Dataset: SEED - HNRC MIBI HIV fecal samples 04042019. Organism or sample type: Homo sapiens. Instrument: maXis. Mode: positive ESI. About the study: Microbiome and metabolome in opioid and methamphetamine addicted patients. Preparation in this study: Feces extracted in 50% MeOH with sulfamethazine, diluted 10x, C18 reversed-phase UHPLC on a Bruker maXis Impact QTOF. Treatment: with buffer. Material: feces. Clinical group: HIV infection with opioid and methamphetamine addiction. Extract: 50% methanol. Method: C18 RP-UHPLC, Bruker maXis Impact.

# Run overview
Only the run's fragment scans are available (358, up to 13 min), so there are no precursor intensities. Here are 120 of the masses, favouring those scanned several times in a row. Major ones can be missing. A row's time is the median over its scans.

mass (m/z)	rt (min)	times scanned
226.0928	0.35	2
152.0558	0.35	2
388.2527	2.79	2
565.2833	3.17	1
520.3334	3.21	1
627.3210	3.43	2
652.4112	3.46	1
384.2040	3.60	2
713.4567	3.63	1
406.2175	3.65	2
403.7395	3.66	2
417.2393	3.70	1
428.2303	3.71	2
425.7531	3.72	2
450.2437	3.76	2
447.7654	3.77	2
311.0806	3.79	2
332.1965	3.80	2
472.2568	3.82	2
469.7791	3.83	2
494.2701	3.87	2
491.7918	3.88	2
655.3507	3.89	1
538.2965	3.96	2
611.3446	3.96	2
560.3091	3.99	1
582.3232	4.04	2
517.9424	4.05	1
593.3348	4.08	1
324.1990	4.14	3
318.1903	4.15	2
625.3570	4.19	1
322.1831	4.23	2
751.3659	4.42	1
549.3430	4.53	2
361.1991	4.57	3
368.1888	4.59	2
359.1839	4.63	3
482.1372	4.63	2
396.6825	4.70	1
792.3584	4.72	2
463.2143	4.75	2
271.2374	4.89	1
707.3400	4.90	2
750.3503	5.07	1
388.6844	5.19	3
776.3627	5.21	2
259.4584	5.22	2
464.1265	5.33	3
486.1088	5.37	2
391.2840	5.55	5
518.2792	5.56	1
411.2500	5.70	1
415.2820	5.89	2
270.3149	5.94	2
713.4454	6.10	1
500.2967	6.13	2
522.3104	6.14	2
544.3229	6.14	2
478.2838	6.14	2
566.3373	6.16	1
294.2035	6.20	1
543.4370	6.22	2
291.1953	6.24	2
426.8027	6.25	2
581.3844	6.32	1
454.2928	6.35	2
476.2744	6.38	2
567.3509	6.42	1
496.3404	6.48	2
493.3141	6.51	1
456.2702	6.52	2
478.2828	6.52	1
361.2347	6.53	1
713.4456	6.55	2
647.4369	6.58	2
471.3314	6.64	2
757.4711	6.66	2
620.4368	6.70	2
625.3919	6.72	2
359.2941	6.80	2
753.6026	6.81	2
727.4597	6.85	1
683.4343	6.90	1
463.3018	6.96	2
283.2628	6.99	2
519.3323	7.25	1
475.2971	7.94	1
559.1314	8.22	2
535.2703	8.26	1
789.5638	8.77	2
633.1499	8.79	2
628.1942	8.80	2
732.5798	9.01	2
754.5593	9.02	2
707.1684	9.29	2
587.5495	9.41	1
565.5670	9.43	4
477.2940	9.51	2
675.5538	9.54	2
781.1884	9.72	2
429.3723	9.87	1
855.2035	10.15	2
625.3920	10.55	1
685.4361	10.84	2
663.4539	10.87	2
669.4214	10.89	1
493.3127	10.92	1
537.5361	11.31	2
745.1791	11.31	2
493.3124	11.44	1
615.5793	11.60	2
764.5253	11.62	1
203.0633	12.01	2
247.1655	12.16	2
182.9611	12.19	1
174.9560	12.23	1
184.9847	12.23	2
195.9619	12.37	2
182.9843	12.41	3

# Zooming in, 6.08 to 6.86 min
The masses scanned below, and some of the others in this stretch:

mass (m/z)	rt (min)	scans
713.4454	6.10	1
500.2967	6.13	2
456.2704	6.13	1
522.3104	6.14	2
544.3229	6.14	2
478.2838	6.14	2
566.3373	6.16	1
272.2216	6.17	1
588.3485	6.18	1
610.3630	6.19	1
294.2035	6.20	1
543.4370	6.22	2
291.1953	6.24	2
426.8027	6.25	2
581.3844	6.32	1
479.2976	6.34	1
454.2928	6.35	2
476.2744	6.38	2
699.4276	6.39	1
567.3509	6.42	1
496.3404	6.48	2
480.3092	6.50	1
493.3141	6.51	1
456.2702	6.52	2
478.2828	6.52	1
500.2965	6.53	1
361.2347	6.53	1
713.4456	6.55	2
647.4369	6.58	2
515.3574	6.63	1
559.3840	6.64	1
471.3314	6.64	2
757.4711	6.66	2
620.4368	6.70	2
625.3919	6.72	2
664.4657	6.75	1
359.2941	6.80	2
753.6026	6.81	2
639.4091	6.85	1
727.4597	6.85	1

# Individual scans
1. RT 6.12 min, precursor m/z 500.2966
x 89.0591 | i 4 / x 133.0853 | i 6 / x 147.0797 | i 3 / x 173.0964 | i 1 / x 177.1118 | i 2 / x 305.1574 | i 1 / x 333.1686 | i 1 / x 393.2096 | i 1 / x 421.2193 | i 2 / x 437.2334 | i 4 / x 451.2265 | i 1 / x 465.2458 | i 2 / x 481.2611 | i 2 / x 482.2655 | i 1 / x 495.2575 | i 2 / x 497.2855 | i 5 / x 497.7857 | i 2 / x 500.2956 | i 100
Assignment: Small ions: 133.0853 C6H13O3+, 89.0591 C4H9O2+.

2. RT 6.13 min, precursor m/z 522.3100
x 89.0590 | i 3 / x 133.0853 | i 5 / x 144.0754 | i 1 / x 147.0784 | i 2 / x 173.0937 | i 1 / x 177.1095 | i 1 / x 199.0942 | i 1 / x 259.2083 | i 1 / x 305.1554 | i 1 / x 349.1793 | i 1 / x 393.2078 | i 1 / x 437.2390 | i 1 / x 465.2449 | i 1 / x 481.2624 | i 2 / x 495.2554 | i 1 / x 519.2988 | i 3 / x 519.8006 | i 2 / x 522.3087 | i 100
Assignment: Small ions: 144.0754 C5H10N3O2+, 133.0853 C6H13O3+, 89.0590 C4H9O2+.

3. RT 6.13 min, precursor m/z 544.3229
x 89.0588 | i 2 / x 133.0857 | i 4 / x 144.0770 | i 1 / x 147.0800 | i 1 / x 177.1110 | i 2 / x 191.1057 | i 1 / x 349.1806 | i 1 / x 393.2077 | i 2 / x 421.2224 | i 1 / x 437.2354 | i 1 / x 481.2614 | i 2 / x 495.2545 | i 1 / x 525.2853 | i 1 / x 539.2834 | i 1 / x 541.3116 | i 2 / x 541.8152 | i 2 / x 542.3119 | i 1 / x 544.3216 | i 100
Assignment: Small ions: 133.0857 C6H13O3+, 89.0588 C4H9O2+.

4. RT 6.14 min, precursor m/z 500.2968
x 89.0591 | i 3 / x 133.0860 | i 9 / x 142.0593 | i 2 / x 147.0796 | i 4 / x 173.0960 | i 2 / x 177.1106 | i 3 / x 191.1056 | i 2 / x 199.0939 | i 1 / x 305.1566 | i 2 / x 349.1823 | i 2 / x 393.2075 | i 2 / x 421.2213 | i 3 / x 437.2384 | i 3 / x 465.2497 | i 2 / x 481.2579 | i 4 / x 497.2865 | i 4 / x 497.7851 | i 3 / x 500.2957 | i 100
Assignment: Small ions: 89.0591 C4H9O2+.

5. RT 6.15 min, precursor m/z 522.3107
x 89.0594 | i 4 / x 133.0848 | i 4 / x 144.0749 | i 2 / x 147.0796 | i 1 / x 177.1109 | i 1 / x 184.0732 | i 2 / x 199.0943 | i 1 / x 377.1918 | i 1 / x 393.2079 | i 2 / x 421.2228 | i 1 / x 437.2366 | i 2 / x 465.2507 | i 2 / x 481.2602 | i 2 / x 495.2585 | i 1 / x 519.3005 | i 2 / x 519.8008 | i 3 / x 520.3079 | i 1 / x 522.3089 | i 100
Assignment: Small ions: 133.0848 C6H13O3+, 89.0594 C4H9O2+.

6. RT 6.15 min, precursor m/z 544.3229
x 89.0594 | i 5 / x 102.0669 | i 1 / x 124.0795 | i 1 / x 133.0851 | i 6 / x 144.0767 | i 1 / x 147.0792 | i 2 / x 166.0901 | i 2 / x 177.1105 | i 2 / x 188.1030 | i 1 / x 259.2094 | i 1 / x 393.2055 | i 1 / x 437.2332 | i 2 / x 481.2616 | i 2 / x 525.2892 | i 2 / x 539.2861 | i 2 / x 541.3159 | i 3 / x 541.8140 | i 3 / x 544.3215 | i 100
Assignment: Small ions: 133.0851 C6H13O3+, 89.0594 C4H9O2+.

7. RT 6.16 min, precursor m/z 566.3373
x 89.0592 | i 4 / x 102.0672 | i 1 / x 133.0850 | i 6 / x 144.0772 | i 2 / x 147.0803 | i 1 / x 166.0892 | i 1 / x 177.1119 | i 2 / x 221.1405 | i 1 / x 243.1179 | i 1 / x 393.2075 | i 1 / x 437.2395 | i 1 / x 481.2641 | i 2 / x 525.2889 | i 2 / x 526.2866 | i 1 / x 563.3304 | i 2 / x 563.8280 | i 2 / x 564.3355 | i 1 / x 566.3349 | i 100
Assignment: Small ions: 133.0850 C6H13O3+, 89.0592 C4H9O2+.

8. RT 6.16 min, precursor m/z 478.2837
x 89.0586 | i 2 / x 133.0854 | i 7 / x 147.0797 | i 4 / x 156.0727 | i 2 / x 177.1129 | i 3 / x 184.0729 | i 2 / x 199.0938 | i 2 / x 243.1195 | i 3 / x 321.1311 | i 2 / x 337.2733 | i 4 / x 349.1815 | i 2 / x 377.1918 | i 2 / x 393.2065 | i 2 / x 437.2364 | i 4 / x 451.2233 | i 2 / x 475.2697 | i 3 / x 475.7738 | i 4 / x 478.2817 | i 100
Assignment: Small ions: 133.0854 C6H13O3+, 89.0586 C4H9O2+.

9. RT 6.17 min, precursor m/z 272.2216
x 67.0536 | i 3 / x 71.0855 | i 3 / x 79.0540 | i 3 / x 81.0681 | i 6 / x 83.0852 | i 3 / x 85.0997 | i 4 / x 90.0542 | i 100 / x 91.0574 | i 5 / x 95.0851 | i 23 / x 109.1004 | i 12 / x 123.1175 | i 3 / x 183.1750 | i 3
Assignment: [M+H]+ of C15H29NO3; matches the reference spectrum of CCCCCCCCCCCC(=O)NC(C)C(=O)O. Ambiguous: N-Dodecanoyl-N-methylglycine fits too.
Peak formulas, by exact mass: 79.0540: C6H7+; 83.0852: C6H11+; 85.0997: C6H13+; 90.0542: C3H8NO2+; 95.0851: C7H11+; 109.1004: C8H13+

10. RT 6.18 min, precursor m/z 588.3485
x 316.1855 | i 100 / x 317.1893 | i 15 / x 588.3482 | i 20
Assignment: Ranked ion formulas (unconfirmed): C26H55NO11P+, score 0.22.

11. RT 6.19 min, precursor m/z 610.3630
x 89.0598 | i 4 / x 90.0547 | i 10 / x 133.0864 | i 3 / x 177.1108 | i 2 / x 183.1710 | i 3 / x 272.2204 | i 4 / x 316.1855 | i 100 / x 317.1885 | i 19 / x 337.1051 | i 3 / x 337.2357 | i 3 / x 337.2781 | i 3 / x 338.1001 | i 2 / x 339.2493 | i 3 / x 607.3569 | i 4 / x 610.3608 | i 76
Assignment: Small ions: 90.0547 C3H8NO2+. Ranked ion formulas (unconfirmed): C28H57N3O7PS+, score 0.08.

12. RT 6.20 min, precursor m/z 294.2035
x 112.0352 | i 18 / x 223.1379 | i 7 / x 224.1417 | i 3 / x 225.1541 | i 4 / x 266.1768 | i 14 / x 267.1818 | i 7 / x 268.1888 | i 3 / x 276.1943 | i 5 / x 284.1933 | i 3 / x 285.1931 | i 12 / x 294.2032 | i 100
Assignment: Appears at about the same time as scan 9, and together they fit one molecule, C15H29NO3, as [M+H]+ there and [M+Na]+ here. So this ion is probably C15H29NNaO3+.

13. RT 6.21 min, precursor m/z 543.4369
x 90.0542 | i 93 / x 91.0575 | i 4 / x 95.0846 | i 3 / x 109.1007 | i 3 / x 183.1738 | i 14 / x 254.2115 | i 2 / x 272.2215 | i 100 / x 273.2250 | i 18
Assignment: Elutes with scan 9, and the two masses fit one molecule, C15H29NO3, as [M+H]+ there and [2M+H]+ here. That would make the ion C30H59N2O6+.

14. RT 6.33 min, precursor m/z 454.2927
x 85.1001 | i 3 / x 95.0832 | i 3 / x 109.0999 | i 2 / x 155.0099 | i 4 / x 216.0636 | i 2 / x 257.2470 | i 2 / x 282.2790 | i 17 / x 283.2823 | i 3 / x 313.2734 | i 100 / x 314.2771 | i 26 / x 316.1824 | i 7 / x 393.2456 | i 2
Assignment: Level 3: LPE 16:0 | C21H44NO7P | [M+H]+. The spectrum gives chain length, not branching or attachment site.
Peak formulas, by exact mass: 155.0099: C3H8O5P+

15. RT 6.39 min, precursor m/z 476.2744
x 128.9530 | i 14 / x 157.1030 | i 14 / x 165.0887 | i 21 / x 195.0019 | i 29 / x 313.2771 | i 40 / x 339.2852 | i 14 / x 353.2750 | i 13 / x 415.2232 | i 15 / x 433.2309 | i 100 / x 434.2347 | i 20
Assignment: Comes out with scan 14, and the two masses fit one molecule, C21H44NO7P, as [M+H]+ there and [M+Na]+ here. A weak lead: LPE 16:0, C21H44NO7P, [M+Na]+. A better scan would help confirm this. (p = 0.57).
Peak formulas, by exact mass: 195.0019: C3H9NaO6P+; 339.2852: C19H40NaO3+; 433.2309: C19H39NaO7P+ (loss of C2H5N)

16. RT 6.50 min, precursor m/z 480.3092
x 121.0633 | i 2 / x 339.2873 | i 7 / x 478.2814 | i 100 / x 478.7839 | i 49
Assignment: Best ion formula, uncertain: C23H47NO7P+. Much of the strong signal is not assigned to this ion.

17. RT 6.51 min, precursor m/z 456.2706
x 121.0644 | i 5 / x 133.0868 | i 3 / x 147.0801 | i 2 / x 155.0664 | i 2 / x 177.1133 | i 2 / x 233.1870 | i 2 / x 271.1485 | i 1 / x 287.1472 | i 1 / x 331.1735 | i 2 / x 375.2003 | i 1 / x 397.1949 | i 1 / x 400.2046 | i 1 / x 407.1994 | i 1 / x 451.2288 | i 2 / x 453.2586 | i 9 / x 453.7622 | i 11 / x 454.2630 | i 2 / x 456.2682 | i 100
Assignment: Precursor loses C3H9N to 397.1949. Small ions: 121.0644 C8H9O+.

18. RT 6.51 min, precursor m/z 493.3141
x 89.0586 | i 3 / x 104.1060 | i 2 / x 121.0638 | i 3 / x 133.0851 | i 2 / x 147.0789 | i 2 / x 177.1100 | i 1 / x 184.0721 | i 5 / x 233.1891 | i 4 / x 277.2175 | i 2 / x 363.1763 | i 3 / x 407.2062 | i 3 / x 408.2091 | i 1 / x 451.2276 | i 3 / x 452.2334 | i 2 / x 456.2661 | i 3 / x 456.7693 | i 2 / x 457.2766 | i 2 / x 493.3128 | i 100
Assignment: Small ions: 133.0851 C6H13O3+, 121.0638 C8H9O+, 104.1060 C5H14NO+, 89.0586 C4H9O2+.

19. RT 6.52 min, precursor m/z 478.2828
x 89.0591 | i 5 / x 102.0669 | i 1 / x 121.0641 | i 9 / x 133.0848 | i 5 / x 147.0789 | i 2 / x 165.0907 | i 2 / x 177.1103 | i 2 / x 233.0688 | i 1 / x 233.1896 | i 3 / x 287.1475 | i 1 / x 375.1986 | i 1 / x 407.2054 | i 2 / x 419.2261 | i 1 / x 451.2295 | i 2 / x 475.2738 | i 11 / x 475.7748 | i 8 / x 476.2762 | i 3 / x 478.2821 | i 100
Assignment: Small ions: 133.0848 C6H13O3+, 121.0641 C8H9O+, 89.0591 C4H9O2+.

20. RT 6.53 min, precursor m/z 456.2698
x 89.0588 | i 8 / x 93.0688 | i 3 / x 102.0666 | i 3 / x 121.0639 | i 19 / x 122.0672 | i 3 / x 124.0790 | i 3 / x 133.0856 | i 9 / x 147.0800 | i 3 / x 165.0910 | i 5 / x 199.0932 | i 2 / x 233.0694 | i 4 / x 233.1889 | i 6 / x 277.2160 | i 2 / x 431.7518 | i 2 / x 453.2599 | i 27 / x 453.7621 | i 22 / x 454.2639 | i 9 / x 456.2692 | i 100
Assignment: Small ions: 133.0856 C6H13O3+, 121.0639 C8H9O+, 93.0688 C7H9+, 89.0588 C4H9O2+.

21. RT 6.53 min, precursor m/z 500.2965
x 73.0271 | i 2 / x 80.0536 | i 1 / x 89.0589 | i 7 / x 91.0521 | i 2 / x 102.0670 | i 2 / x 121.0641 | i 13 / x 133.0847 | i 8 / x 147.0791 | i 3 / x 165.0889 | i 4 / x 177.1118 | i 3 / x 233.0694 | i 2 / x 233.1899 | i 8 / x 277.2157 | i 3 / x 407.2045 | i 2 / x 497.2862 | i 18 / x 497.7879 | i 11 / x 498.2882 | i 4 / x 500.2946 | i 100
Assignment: Small ions: 121.0641 C8H9O+, 89.0589 C4H9O2+.

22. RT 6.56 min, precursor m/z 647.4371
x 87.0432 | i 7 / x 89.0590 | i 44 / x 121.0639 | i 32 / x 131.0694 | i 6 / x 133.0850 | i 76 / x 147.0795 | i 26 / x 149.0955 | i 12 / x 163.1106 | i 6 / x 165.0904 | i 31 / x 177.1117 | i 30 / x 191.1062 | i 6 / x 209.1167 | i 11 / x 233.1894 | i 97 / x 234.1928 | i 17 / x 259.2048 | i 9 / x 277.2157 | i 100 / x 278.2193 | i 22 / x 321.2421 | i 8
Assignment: Likely formula C34H62O11 ([M+H]+, ion C34H63O11+). (p = 0.94).
Chance of each structure for C34H62O11 [M+H]+: Oxtoxynol-10, CC(C)(C)CC(C)(C)c1ccc(OCCOCCOCCOCCOCCOCCOCCOCCOCCOCCO)cc1: 0.45; CCCCCCCCc1ccc(OCCOCCOCCOCCOCCOCCOCCOCCOCCOCCO)cc1: 0.10; CC(C)(C)CC(C)(C)c1ccccc1OCCOCCOCCOCCOCCOCCOCCOCCOCCOCCO: 0.04; not listed: 0.41
Peak formulas, by exact mass: 87.0432: C4H7O2+; 89.0590: C4H9O2+; 121.0639: C8H9O+; 131.0694: C6H11O3+; 133.0850: C6H13O3+; 147.0795: C10H11O+; 149.0955: C10H13O+; 163.1106: C11H15O+; 165.0904: C10H13O2+; 177.1117: C8H17O4+; 191.1062: C12H15O2+; 209.1167: C12H17O3+; 233.1894: C16H25O+; 259.2048: C18H27O+

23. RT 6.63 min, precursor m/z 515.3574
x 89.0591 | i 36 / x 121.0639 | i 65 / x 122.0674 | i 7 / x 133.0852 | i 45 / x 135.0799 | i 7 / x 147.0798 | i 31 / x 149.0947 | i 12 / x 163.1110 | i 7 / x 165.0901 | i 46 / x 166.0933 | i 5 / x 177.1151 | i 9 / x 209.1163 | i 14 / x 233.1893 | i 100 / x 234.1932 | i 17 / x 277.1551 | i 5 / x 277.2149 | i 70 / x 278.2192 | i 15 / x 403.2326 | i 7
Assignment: Tentatively CC(C)(C)CC(C)(C)c1ccc(OCCOCCOCCOCCOCCOCCOCCO)cc1 (C28H50O8, [M+H]+). (p = 0.65). Likely class: Benzene and substituted derivatives.
Chance of each structure for C28H50O8 [M+H]+: CC(C)(C)CC(C)(C)c1ccc(OCCOCCOCCOCCOCCOCCOCCO)cc1: 0.65; CCCCCCCCc1ccc(OCCOCCOCCOCCOCCOCCOCCO)cc1: 0.03; not listed: 0.32
Peak formulas, by exact mass: 121.0639: C8H9O+; 135.0799: C9H11O+; 147.0798: C10H11O+; 149.0947: C10H13O+; 163.1110: C11H15O+; 165.0901: C10H13O2+; 209.1163: C12H17O3+; 233.1893: C16H25O+; 277.2149: C18H29O2+

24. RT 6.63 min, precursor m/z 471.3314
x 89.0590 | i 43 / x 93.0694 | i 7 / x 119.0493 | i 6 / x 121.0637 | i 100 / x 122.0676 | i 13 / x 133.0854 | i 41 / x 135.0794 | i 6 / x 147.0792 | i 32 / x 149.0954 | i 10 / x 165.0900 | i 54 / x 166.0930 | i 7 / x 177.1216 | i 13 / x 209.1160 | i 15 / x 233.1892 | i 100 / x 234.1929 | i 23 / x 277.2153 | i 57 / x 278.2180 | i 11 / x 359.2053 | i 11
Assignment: Tentatively CC(C)(C)CC(C)(C)c1ccc(OCCOCCOCCOCCOCCOCCO)cc1 (C26H46O7, [M+H]+). (p = 0.63). Likely class: Benzene and substituted derivatives.
Chance of each structure for C26H46O7 [M+H]+: CC(C)(C)CC(C)(C)c1ccc(OCCOCCOCCOCCOCCOCCO)cc1: 0.63; not listed: 0.37
Peak formulas, by exact mass: 93.0694: C7H9+; 119.0493: C8H7O+; 121.0637: C8H9O+; 135.0794: C9H11O+; 147.0792: C10H11O+; 149.0954: C10H13O+; 165.0900: C10H13O2+; 209.1160: C12H17O3+; 233.1892: C16H25O+; 277.2153: C18H29O2+; 359.2053: C18H31O7+

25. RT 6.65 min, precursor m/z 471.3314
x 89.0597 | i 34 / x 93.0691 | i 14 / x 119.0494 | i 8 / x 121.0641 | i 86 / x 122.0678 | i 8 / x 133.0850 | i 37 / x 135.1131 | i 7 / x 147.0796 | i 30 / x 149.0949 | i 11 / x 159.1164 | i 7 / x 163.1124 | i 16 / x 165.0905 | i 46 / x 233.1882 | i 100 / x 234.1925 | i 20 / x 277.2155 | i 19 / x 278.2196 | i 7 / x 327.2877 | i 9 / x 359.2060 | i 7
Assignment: Tentatively CC(C)(C)CC(C)(C)c1ccc(OCCOCCOCCOCCOCCOCCO)cc1 (C26H46O7, [M+H]+). (p = 0.63). Likely class: Benzene and substituted derivatives.
Chance of each structure for C26H46O7 [M+H]+: CC(C)(C)CC(C)(C)c1ccc(OCCOCCOCCOCCOCCOCCO)cc1: 0.63; not listed: 0.37
Peak formulas, by exact mass: 93.0691: C7H9+; 121.0641: C8H9O+; 147.0796: C10H11O+; 149.0949: C10H13O+; 159.1164: C12H15+; 165.0905: C10H13O2+; 233.1882: C16H25O+; 277.2155: C18H29O2+; 327.2877: C20H39O3+

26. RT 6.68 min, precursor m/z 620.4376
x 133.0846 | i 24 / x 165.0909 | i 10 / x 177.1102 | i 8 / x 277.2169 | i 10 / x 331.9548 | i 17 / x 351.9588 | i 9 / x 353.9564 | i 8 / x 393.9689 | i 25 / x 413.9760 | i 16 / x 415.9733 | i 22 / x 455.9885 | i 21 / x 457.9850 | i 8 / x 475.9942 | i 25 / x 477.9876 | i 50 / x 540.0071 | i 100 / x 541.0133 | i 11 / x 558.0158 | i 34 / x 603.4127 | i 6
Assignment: Ion formula C32H62NO10+; adduct and structure open. A better scan would help confirm this. Much of the strong signal is not assigned to this ion.

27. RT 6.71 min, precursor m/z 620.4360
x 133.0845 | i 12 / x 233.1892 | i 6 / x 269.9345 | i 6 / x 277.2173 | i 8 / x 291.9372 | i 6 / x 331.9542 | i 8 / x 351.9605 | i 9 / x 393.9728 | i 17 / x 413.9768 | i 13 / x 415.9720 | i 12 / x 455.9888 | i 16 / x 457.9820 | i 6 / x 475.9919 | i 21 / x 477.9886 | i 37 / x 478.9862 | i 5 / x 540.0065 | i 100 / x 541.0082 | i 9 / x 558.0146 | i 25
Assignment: Ion formula C32H62NO10+; adduct and structure open. A better scan would help confirm this. Much of the strong signal is not assigned to this ion.

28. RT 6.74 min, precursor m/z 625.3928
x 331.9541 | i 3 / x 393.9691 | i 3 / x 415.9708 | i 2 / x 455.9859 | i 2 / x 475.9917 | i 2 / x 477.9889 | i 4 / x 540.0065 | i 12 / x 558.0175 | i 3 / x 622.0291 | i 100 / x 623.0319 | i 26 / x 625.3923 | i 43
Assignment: Ion formula C32H58NaO10+; adduct and structure open. This ion alone may not settle the call. Much of the strong signal is not assigned to this ion.

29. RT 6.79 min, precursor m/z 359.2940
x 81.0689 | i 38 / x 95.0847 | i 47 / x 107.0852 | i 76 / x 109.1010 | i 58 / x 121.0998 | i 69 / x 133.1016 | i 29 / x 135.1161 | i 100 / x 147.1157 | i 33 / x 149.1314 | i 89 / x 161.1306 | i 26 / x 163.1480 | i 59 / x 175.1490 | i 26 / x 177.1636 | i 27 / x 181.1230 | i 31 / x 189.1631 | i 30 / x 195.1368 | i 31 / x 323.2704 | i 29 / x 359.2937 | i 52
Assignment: Tentatively Lithocholic acid, CC(CCC(=O)O)C1CCC2C3CCC4CC(O)CCC4(C)C3CCC12C (C24H40O3, [M+H-H2O]+). (p = 0.59). Likely class: Steroids and steroid derivatives.
Chance of each structure for C24H40O3 [M+H-H2O]+: Lithocholic acid, CC(CCC(=O)O)C1CCC2C3CCC4CC(O)CCC4(C)C3CCC12C: 0.59; CC(CCC(=O)O)C1CCC2C3CCC4CCCC(O)C4(C)C3CCC12C: 0.04; 7alpha-Hydroxy-5beta-cholan-24-oic Acid, CC(CCC(=O)O)C1CCC2C3C(O)CC4CCCCC4(C)C3CCC12C: 0.03; not listed: 0.34
Peak formulas, by exact mass: 81.0689: C6H9+; 95.0847: C7H11+; 107.0852: C8H11+; 109.1010: C8H13+; 121.0998: C9H13+; 135.1161: C10H15+; 147.1157: C11H15+; 149.1314: C11H17+; 161.1306: C12H17+; 163.1480: C12H19+; 177.1636: C13H21+; 189.1631: C14H21+; 195.1368: C12H19O2+; 323.2704: C24H35+ (loss of 2 H2O); 359.2937: C24H39O2+ (precursor)

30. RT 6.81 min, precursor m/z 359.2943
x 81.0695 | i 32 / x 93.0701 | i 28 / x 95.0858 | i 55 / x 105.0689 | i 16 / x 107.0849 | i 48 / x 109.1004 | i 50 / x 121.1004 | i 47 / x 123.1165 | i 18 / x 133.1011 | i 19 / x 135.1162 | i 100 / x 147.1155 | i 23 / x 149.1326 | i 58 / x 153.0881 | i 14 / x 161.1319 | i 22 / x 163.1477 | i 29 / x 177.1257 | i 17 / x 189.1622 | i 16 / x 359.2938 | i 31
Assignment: Tentatively Lithocholic acid, CC(CCC(=O)O)C1CCC2C3CCC4CC(O)CCC4(C)C3CCC12C (C24H40O3, [M+H-H2O]+). (p = 0.60). Likely class: Steroids and steroid derivatives.
Chance of each structure for C24H40O3 [M+H-H2O]+: Lithocholic acid, CC(CCC(=O)O)C1CCC2C3CCC4CC(O)CCC4(C)C3CCC12C: 0.60; CC(CCC(=O)O)C1CCC2C3CCC4CCCC(O)C4(C)C3CCC12C: 0.04; 7alpha-Hydroxy-5beta-cholan-24-oic Acid, CC(CCC(=O)O)C1CCC2C3C(O)CC4CCCCC4(C)C3CCC12C: 0.03; not listed: 0.33
Peak formulas, by exact mass: 81.0695: C6H9+; 93.0701: C7H9+; 95.0858: C7H11+; 105.0689: C8H9+; 107.0849: C8H11+; 109.1004: C8H13+; 121.1004: C9H13+; 123.1165: C9H15+; 133.1011: C10H13+; 135.1162: C10H15+; 147.1155: C11H15+; 161.1319: C12H17+; 163.1477: C12H19+; 177.1257: C12H17O+; 189.1622: C14H21+; 359.2938: C24H39O2+ (precursor)

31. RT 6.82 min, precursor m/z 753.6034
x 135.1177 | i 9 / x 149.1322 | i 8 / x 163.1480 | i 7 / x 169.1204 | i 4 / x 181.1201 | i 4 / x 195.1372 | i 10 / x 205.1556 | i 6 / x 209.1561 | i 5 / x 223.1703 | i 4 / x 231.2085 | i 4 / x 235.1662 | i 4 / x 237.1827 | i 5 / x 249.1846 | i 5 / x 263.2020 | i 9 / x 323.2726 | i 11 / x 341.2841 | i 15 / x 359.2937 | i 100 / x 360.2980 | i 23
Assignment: Comes out with scan 29, and together they fit one molecule, C24H40O3, as [M+H-H2O]+ there and [2M+H]+ here. The ion is then C48H81O6+.

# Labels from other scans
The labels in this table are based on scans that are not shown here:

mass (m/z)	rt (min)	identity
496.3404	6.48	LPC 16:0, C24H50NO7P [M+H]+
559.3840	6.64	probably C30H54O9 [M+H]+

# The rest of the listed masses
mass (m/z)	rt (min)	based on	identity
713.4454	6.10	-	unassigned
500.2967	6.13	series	probably a PEG-type polymer or detergent, one of a series with steps of C2H4O
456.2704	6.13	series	probably a PEG-type polymer or detergent, one of a series with steps of C2H4O
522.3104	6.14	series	probably a PEG-type polymer or detergent, one of a series with steps of C2H4O
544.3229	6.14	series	probably a PEG-type polymer or detergent, one of a series with steps of C2H4O
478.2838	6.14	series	probably a PEG-type polymer or detergent, one of a series with steps of C2H4O
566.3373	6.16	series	probably a PEG-type polymer or detergent, one of a series with steps of C2H4O
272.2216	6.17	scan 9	putatively CCCCCCCCCCCC(=O)NC(C)C(=O)O or an isomer, C15H29NO3 [M+H]+
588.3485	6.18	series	probably a PEG-type polymer or detergent, one of a series with steps of C2H4O
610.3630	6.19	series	probably a PEG-type polymer or detergent, one of a series with steps of C2H4O
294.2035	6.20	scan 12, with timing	probably [M+Na]+ of the molecule that gives 272.2216 (putatively CCCCCCCCCCCC(=O)NC(C)C(=O)O or an isomer)
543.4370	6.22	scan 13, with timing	probably [2M+H]+ of the molecule that gives 272.2216 (putatively CCCCCCCCCCCC(=O)NC(C)C(=O)O or an isomer)
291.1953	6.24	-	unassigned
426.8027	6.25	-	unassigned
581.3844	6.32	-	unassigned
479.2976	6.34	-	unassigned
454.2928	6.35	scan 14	LPE 16:0, C21H44NO7P [M+H]+
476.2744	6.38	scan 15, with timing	probably [M+Na]+ of the molecule that gives 454.2928 (LPE 16:0)
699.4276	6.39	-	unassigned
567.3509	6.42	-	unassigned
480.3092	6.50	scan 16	tentatively C23H47NO7P+ (the spectrum may be mixed)
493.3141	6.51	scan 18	unassigned
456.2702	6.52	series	probably a PEG-type polymer or detergent, one of a series with steps of C2H4O
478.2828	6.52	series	probably a PEG-type polymer or detergent, one of a series with steps of C2H4O
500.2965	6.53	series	probably a PEG-type polymer or detergent, one of a series with steps of C2H4O
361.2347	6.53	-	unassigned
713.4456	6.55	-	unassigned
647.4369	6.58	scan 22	probably C34H62O11 [M+H]+
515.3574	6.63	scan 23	tentatively CC(C)(C)CC(C)(C)c1ccc(OCCOCCOCCOCCOCCOCCOCCO)cc1, C28H50O8 [M+H]+, usually a lab contaminant
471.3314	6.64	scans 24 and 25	tentatively CC(C)(C)CC(C)(C)c1ccc(OCCOCCOCCOCCOCCOCCO)cc1, C26H46O7 [M+H]+, usually a lab contaminant
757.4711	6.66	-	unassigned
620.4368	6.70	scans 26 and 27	probably C32H62NO10+ (the spectrum may be mixed)
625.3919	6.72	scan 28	probably C32H58NaO10+ (the spectrum may be mixed)
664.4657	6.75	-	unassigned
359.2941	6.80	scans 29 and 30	tentatively Lithocholic acid, C24H40O3 [M+H-H2O]+
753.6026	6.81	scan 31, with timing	probably [2M+H]+ of the molecule that gives 359.2941 (tentatively Lithocholic acid)
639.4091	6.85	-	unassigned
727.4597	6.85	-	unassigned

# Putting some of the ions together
- At 6.17 min, 3 masses probably come from one molecule, putatively CCCCCCCCCCCC(=O)NC(C)C(=O)O or an isomer (C15H29NO3): 272.2216 [M+H]+, 294.2035 [M+Na]+ and 543.4370 [2M+H]+.
- At 6.35 min, 2 masses probably come from one molecule, LPE 16:0 (C21H44NO7P): 454.2928 [M+H]+ and 476.2744 [M+Na]+.
- At 6.80 min, 2 masses probably come from one molecule, tentatively Lithocholic acid (C24H40O3): 359.2941 [M+H-H2O]+ and 753.6026 [2M+H]+.